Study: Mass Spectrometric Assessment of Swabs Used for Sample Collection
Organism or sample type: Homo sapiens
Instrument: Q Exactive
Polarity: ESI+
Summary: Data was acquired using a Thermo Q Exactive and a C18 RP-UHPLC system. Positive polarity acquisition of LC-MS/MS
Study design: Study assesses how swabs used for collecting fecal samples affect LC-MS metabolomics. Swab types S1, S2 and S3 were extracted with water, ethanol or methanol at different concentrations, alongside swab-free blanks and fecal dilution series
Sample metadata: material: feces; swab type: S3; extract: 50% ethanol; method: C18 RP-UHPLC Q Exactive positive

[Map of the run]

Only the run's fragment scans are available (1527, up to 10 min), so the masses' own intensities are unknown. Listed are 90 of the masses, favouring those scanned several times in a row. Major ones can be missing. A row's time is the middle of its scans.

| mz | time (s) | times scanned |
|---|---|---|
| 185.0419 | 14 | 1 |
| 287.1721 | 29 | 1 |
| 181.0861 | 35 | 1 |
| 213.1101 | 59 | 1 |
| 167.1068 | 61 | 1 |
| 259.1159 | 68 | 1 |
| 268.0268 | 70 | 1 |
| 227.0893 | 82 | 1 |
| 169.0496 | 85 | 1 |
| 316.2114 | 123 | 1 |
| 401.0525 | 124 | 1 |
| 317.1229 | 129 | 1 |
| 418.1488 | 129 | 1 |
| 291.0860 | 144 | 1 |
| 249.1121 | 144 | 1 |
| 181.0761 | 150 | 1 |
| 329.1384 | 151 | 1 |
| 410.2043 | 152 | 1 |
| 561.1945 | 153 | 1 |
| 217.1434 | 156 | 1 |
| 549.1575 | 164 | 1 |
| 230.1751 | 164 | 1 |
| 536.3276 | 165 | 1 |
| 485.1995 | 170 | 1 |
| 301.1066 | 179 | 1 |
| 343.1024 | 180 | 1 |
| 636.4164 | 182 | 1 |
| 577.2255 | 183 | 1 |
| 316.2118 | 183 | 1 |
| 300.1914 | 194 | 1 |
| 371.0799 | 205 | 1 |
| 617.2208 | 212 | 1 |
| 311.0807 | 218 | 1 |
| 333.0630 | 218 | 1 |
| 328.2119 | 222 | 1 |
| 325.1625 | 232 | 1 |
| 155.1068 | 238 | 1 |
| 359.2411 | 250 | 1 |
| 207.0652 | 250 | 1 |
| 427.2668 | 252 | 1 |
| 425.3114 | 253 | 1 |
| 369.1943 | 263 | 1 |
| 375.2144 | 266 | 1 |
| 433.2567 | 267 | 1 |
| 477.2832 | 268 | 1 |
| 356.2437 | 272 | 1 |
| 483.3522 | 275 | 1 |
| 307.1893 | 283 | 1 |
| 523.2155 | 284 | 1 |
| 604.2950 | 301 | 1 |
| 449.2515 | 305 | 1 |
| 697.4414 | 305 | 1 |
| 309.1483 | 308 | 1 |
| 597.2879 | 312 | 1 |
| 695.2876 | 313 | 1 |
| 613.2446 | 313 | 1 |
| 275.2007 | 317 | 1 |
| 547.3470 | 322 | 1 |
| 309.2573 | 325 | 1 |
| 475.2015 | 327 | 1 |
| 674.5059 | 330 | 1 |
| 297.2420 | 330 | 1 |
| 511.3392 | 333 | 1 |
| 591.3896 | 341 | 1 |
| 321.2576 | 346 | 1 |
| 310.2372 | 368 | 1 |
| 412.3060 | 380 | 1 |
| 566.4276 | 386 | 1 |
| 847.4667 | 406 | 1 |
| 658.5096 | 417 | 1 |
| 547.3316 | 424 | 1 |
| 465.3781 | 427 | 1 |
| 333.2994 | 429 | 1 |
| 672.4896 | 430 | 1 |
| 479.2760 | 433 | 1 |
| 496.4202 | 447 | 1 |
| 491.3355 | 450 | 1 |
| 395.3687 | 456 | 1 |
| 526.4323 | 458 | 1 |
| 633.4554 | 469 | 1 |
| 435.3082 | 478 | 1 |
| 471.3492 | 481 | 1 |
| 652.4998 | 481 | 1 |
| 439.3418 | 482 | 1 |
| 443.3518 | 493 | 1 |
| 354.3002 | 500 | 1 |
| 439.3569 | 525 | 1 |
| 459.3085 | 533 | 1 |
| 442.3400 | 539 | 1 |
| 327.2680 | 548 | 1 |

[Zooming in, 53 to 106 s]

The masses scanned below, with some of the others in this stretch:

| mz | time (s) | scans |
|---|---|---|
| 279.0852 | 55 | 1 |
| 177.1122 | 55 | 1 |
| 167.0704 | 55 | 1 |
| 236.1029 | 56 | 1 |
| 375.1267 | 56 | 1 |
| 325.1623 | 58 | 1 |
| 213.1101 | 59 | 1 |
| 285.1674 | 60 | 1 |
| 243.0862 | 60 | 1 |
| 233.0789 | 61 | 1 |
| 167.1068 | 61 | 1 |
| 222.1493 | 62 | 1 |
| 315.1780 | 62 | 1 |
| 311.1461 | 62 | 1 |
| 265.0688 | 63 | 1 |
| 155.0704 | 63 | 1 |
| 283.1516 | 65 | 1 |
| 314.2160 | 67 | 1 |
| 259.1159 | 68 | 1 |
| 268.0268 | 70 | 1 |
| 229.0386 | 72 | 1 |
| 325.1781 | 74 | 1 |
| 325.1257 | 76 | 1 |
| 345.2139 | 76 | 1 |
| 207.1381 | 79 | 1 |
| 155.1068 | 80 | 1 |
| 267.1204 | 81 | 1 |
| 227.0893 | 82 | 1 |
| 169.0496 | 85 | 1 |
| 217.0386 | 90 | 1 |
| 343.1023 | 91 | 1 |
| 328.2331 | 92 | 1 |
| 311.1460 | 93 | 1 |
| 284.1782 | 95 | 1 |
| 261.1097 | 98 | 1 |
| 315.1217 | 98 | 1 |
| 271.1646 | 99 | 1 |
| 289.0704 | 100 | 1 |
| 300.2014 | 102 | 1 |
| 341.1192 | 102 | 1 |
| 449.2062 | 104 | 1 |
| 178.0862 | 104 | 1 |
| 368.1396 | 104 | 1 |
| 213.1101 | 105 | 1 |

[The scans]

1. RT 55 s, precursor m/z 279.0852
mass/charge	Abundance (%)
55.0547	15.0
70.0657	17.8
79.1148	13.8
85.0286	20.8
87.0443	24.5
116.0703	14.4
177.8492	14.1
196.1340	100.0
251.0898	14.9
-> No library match. Formula: undetermined. Precursor loses CO to 251.0898. Small ions: 116.0703 C5H10NO2+, 87.0443 C4H7O2+, 85.0286 C4H5O2+, 70.0657 C4H8N+, 55.0547 C4H7+.

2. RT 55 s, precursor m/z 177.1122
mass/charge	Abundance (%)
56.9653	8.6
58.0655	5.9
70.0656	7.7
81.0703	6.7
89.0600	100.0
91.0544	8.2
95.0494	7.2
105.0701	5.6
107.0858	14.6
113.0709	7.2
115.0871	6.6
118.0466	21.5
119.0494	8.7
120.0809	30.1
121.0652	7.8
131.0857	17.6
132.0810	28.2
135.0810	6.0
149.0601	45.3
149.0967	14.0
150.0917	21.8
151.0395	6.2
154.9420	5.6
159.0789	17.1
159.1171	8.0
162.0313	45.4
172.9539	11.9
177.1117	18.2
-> Possibly a dimer of the ion at 89.0600. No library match. Formula: undetermined. Small ions: 132.0810 C9H10N+, 120.0809 C8H10N+, 115.0871 C5H11N2O+, 89.0600 C4H9O2+, 70.0656 C4H8N+, 58.0655 C3H8N+.

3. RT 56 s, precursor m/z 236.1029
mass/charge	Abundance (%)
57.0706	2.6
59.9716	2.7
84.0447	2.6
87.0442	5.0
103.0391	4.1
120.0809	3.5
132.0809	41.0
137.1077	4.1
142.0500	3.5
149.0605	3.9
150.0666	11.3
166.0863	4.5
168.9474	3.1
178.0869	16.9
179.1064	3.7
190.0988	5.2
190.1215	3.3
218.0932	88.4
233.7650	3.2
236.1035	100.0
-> Ion C11H14N3O3+, likely [M+H]+ of C11H13N3O3; structure open. Estimated probability 0.84.
Peaks: 87.0442 C4H7O2+ | 103.0391 C4H7O3+ | 132.0809 C9H10N+ | 137.1077 C8H13N2+ loss of C3HNO3 | 149.0605 C9H9O2+ loss of C2H5N3O | 150.0666 C7H8N3O+ loss of C4H6O2 | 166.0863 C9H12NO2+ loss of C2H2N2O | 178.0869 C10H12NO2+ loss of CH2N2O | 218.0932 C11H12N3O2+ loss of H2O | 236.1035 C11H14N3O3+ (precursor)

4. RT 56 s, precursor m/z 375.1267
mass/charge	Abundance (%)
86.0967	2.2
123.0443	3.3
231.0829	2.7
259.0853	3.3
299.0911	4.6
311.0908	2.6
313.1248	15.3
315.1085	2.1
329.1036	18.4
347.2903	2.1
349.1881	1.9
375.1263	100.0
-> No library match. Formula: undetermined. Small ions: 123.0443 C7H7O2+, 86.0967 C5H12N+.

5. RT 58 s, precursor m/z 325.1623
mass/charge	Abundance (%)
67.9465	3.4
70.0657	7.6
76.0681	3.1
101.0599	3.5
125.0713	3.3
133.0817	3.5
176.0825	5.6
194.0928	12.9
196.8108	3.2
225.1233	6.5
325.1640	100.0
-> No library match. Formula: undetermined. Small ions: 125.0713 C6H9N2O+, 101.0599 C5H9O2+, 70.0657 C4H8N+.

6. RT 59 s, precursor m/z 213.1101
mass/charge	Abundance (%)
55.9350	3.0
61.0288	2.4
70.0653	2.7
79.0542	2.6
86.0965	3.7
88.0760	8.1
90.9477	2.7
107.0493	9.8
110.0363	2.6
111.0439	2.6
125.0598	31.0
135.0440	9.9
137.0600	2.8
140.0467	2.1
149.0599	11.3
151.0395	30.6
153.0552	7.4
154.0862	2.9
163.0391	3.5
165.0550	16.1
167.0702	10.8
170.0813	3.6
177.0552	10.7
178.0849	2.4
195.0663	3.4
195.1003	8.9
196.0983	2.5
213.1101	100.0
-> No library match. Formula: undetermined. Precursor loses H2O to 195.1003. Small ions: 170.0813 C8H12NO3+, 154.0862 C8H12NO2+, 153.0552 C8H9O3+, 88.0760 C4H10NO+, 70.0653 C4H8N+, 61.0288 C2H5O2+.

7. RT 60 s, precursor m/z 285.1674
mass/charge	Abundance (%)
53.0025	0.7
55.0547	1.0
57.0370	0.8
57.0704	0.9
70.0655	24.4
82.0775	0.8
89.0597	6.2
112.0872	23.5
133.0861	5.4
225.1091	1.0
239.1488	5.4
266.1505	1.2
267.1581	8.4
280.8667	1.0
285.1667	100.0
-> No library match. Formula: undetermined. Precursor loses H2O to 267.1581. Small ions: 133.0861 C6H13O3+, 112.0872 C5H10N3+, 89.0597 C4H9O2+, 70.0655 C4H8N+.

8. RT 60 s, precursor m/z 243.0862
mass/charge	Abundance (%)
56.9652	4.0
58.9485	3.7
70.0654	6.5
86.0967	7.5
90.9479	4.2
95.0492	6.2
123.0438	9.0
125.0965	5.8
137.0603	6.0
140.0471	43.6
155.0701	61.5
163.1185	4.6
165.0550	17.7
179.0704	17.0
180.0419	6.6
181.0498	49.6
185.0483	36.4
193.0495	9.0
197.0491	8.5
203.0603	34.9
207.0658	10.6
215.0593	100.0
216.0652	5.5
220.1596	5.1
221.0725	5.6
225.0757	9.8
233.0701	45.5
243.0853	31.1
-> Ion C11H15O6+, likely [M+H]+ of C11H14O6; structure open.

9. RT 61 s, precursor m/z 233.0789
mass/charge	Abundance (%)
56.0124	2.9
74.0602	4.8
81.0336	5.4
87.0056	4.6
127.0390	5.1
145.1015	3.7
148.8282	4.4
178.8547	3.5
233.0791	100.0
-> Best ion formula, uncertain: C11H14NaO4+. This scan alone may not settle the call. Estimated probability 0.71.
Ranked candidates for C11H14O4 [M+Na]+: Dimethyl carbate, COC(=O)C1C2C=CC(C2)C1C(=O)OC (0.31) | none of these (0.69)
Peaks: 81.0336 C5H5O+ | 87.0056 CH4NaO3+ | 127.0390 C6H7O3+ | 233.0791 C11H14NaO4+ (precursor)

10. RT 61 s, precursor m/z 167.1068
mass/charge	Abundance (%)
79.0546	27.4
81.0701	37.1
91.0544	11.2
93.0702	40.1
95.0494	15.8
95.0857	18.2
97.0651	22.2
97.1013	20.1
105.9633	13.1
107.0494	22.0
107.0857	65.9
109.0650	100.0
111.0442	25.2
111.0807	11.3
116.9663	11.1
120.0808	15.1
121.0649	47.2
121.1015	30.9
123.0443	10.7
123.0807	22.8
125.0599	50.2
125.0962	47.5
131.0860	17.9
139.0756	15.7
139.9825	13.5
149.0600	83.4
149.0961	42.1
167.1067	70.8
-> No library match. Formula: undetermined. Precursor loses C2H2O to 125.0962, C3H6 to 125.0599, C2H6O to 121.0649, C2H4O2 to 107.0857. Small ions: 149.0961 C10H13O+, 125.0962 C8H13O+, 125.0599 C7H9O2+, 123.0807 C8H11O+, 123.0443 C7H7O2+, 121.1015 C9H13+, 121.0649 C8H9O+, 120.0808 C8H10N+, 111.0807 C7H11O+, 111.0442 C6H7O2+, 109.0650 C7H9O+, 107.0857 C8H11+, 107.0494 C7H7O+, 97.1013 C7H13+, 97.0651 C6H9O+, 95.0857 C7H11+, 95.0494 C6H7O+, 93.0702 C7H9+, 91.0544 C7H7+, 81.0701 C6H9+, 79.0546 C6H7+.

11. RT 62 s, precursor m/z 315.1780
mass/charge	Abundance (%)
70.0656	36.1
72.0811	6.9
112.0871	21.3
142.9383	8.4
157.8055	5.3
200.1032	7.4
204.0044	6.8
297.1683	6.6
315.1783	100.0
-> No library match. Ranked ion formulas (unconfirmed): C12H23N6O4+ 0.64. Top candidate: [M+H]+ of C12H22N6O4. Assuming C12H23N6O4+: assigned product ions: 297.1683 C12H21N6O3+, 200.1032 C8H14N3O3+, 112.0871 C5H10N3+, 72.0811 C4H10N+, 70.0656 C4H8N+. Precursor loses H2O to 297.1683.

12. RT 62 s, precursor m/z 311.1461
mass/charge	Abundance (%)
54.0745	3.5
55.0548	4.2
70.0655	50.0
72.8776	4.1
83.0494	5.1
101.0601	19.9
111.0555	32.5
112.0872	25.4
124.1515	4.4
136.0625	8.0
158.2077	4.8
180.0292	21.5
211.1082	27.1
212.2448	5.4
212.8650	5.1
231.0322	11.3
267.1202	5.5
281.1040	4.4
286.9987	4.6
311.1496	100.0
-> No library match. Ranked ion formulas (unconfirmed): C12H19N6O4+ 0.49. Small ions: 112.0872 C5H10N3+, 111.0555 C5H7N2O+, 101.0601 C5H9O2+, 83.0494 C5H7O+, 70.0655 C4H8N+, 55.0548 C4H7+.

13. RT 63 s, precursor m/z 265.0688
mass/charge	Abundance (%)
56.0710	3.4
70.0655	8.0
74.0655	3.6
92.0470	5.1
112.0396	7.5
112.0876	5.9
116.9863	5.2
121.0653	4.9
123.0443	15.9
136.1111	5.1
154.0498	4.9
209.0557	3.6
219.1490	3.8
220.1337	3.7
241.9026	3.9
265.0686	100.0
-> Comes out with scan 8, and the two masses fit one molecule, C11H14O6, as [M+H]+ there and [M+Na]+ here. Without that clue: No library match. Formula: undetermined. Small ions: 154.0498 C7H8NO3+, 123.0443 C7H7O2+, 121.0653 C8H9O+, 112.0396 C5H6NO2+, 70.0655 C4H8N+.

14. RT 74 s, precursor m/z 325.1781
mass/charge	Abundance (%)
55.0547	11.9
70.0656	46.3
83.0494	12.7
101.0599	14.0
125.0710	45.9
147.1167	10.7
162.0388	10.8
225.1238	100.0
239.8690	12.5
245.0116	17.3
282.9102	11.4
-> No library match. Ranked ion formulas (unconfirmed): C13H29N2O5S+ 0.21. Small ions: 147.1167 C11H15+, 125.0710 C6H9N2O+, 101.0599 C5H9O2+, 83.0494 C5H7O+, 70.0656 C4H8N+, 55.0547 C4H7+.

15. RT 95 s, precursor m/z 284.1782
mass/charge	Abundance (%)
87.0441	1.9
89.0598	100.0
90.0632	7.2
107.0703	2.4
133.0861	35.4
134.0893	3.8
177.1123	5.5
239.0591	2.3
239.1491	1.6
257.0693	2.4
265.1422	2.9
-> [M+H]+ of C12H26O7, probably Hexaethylene glycol, OCCOCCOCCOCCOCCOCCO. Estimated probability 0.81. Class: Organooxygen compounds. What was isolated is the M+1 isotope of that ion.

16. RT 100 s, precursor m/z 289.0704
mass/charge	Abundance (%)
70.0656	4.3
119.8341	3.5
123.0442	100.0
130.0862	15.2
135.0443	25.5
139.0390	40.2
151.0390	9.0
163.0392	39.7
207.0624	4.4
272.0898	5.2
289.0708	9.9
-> Ion C15H13O6+, likely [M+H]+ of C15H12O6; structure open. Estimated probability 0.96.
Ranked candidates: O=C1Cc2c(O)cc(O)cc2OC1c1ccc(O)c(O)c1 as [M+H]+ (0.11) | Leucocyanidin, Oc1cc(O)c2c(c1)OC(c1ccc(O)c(O)c1)C(O)C2O as [M+H-H2O]+ (0.06) | none of these (0.83)
Peaks: 123.0442 C7H7O2+ | 135.0443 C8H7O2+ | 139.0390 C7H7O3+ | 151.0390 C8H7O3+ | 163.0392 C9H7O3+ | 289.0708 C15H13O6+ (precursor)

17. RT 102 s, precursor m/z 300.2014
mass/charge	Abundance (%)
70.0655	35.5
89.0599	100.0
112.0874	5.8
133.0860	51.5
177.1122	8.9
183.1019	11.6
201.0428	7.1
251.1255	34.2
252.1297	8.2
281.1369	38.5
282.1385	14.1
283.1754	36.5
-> Composition C12H30NO7+; not identified further. Estimated probability 1.00. Class: Organooxygen compounds.
Peaks: 89.0599 C4H9O2+ | 133.0860 C6H13O3+ | 183.1019 C10H15O3+ | 283.1754 C12H27O7+ loss of NH3

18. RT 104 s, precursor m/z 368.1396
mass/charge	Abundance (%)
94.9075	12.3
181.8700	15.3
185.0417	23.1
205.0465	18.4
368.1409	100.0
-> Best ion formula, uncertain: C16H24NaO8+. What was isolated is the M+1 isotope of that ion. Estimated probability 0.58.

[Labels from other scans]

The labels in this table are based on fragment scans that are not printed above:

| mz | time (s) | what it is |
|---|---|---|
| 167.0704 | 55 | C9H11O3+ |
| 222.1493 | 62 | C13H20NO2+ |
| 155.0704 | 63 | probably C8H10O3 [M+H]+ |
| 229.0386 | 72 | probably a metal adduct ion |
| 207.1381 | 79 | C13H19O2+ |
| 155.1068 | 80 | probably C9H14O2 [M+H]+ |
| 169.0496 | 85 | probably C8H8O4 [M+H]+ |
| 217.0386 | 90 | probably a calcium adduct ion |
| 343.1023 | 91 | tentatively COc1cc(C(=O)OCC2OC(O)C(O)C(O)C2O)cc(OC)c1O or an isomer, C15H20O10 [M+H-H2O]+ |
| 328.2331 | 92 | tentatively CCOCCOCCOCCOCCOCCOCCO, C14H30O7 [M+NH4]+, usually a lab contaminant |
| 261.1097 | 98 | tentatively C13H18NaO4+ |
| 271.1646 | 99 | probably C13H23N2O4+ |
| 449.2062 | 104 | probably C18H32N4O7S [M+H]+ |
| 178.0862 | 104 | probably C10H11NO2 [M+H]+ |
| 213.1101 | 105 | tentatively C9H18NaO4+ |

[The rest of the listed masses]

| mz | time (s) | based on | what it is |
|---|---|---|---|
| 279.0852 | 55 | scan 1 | unknown |
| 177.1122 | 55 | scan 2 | unknown |
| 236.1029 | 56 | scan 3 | probably C11H13N3O3 [M+H]+ |
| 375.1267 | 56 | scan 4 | unknown |
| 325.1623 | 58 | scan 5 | unknown |
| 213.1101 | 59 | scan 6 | unknown |
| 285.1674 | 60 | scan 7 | unknown |
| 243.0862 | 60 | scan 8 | probably C11H14O6 [M+H]+ |
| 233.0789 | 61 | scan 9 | tentatively C11H14NaO4+ |
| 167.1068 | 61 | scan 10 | unknown |
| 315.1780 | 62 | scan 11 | unknown |
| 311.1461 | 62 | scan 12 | unknown |
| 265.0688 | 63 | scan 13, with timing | probably [M+Na]+ of the molecule that gives 243.0862 (C11H14O6) |
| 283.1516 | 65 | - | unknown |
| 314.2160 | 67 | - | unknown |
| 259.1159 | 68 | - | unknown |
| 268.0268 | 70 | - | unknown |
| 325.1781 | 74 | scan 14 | unknown |
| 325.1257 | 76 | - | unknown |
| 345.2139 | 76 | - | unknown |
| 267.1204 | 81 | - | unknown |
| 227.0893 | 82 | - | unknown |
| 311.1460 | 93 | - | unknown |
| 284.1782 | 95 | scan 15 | perhaps an isotope peak of C12H27O7+ |
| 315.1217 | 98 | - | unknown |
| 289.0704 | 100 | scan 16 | probably C15H12O6 [M+H]+ |
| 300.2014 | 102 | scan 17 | C12H30NO7+ |
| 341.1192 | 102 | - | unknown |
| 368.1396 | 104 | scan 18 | perhaps an isotope peak of C16H24NaO8+ |

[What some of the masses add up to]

- At 60 s, 2 masses probably come from one molecule, C11H14O6: 243.0862 [M+H]+ and 265.0688 [M+Na]+.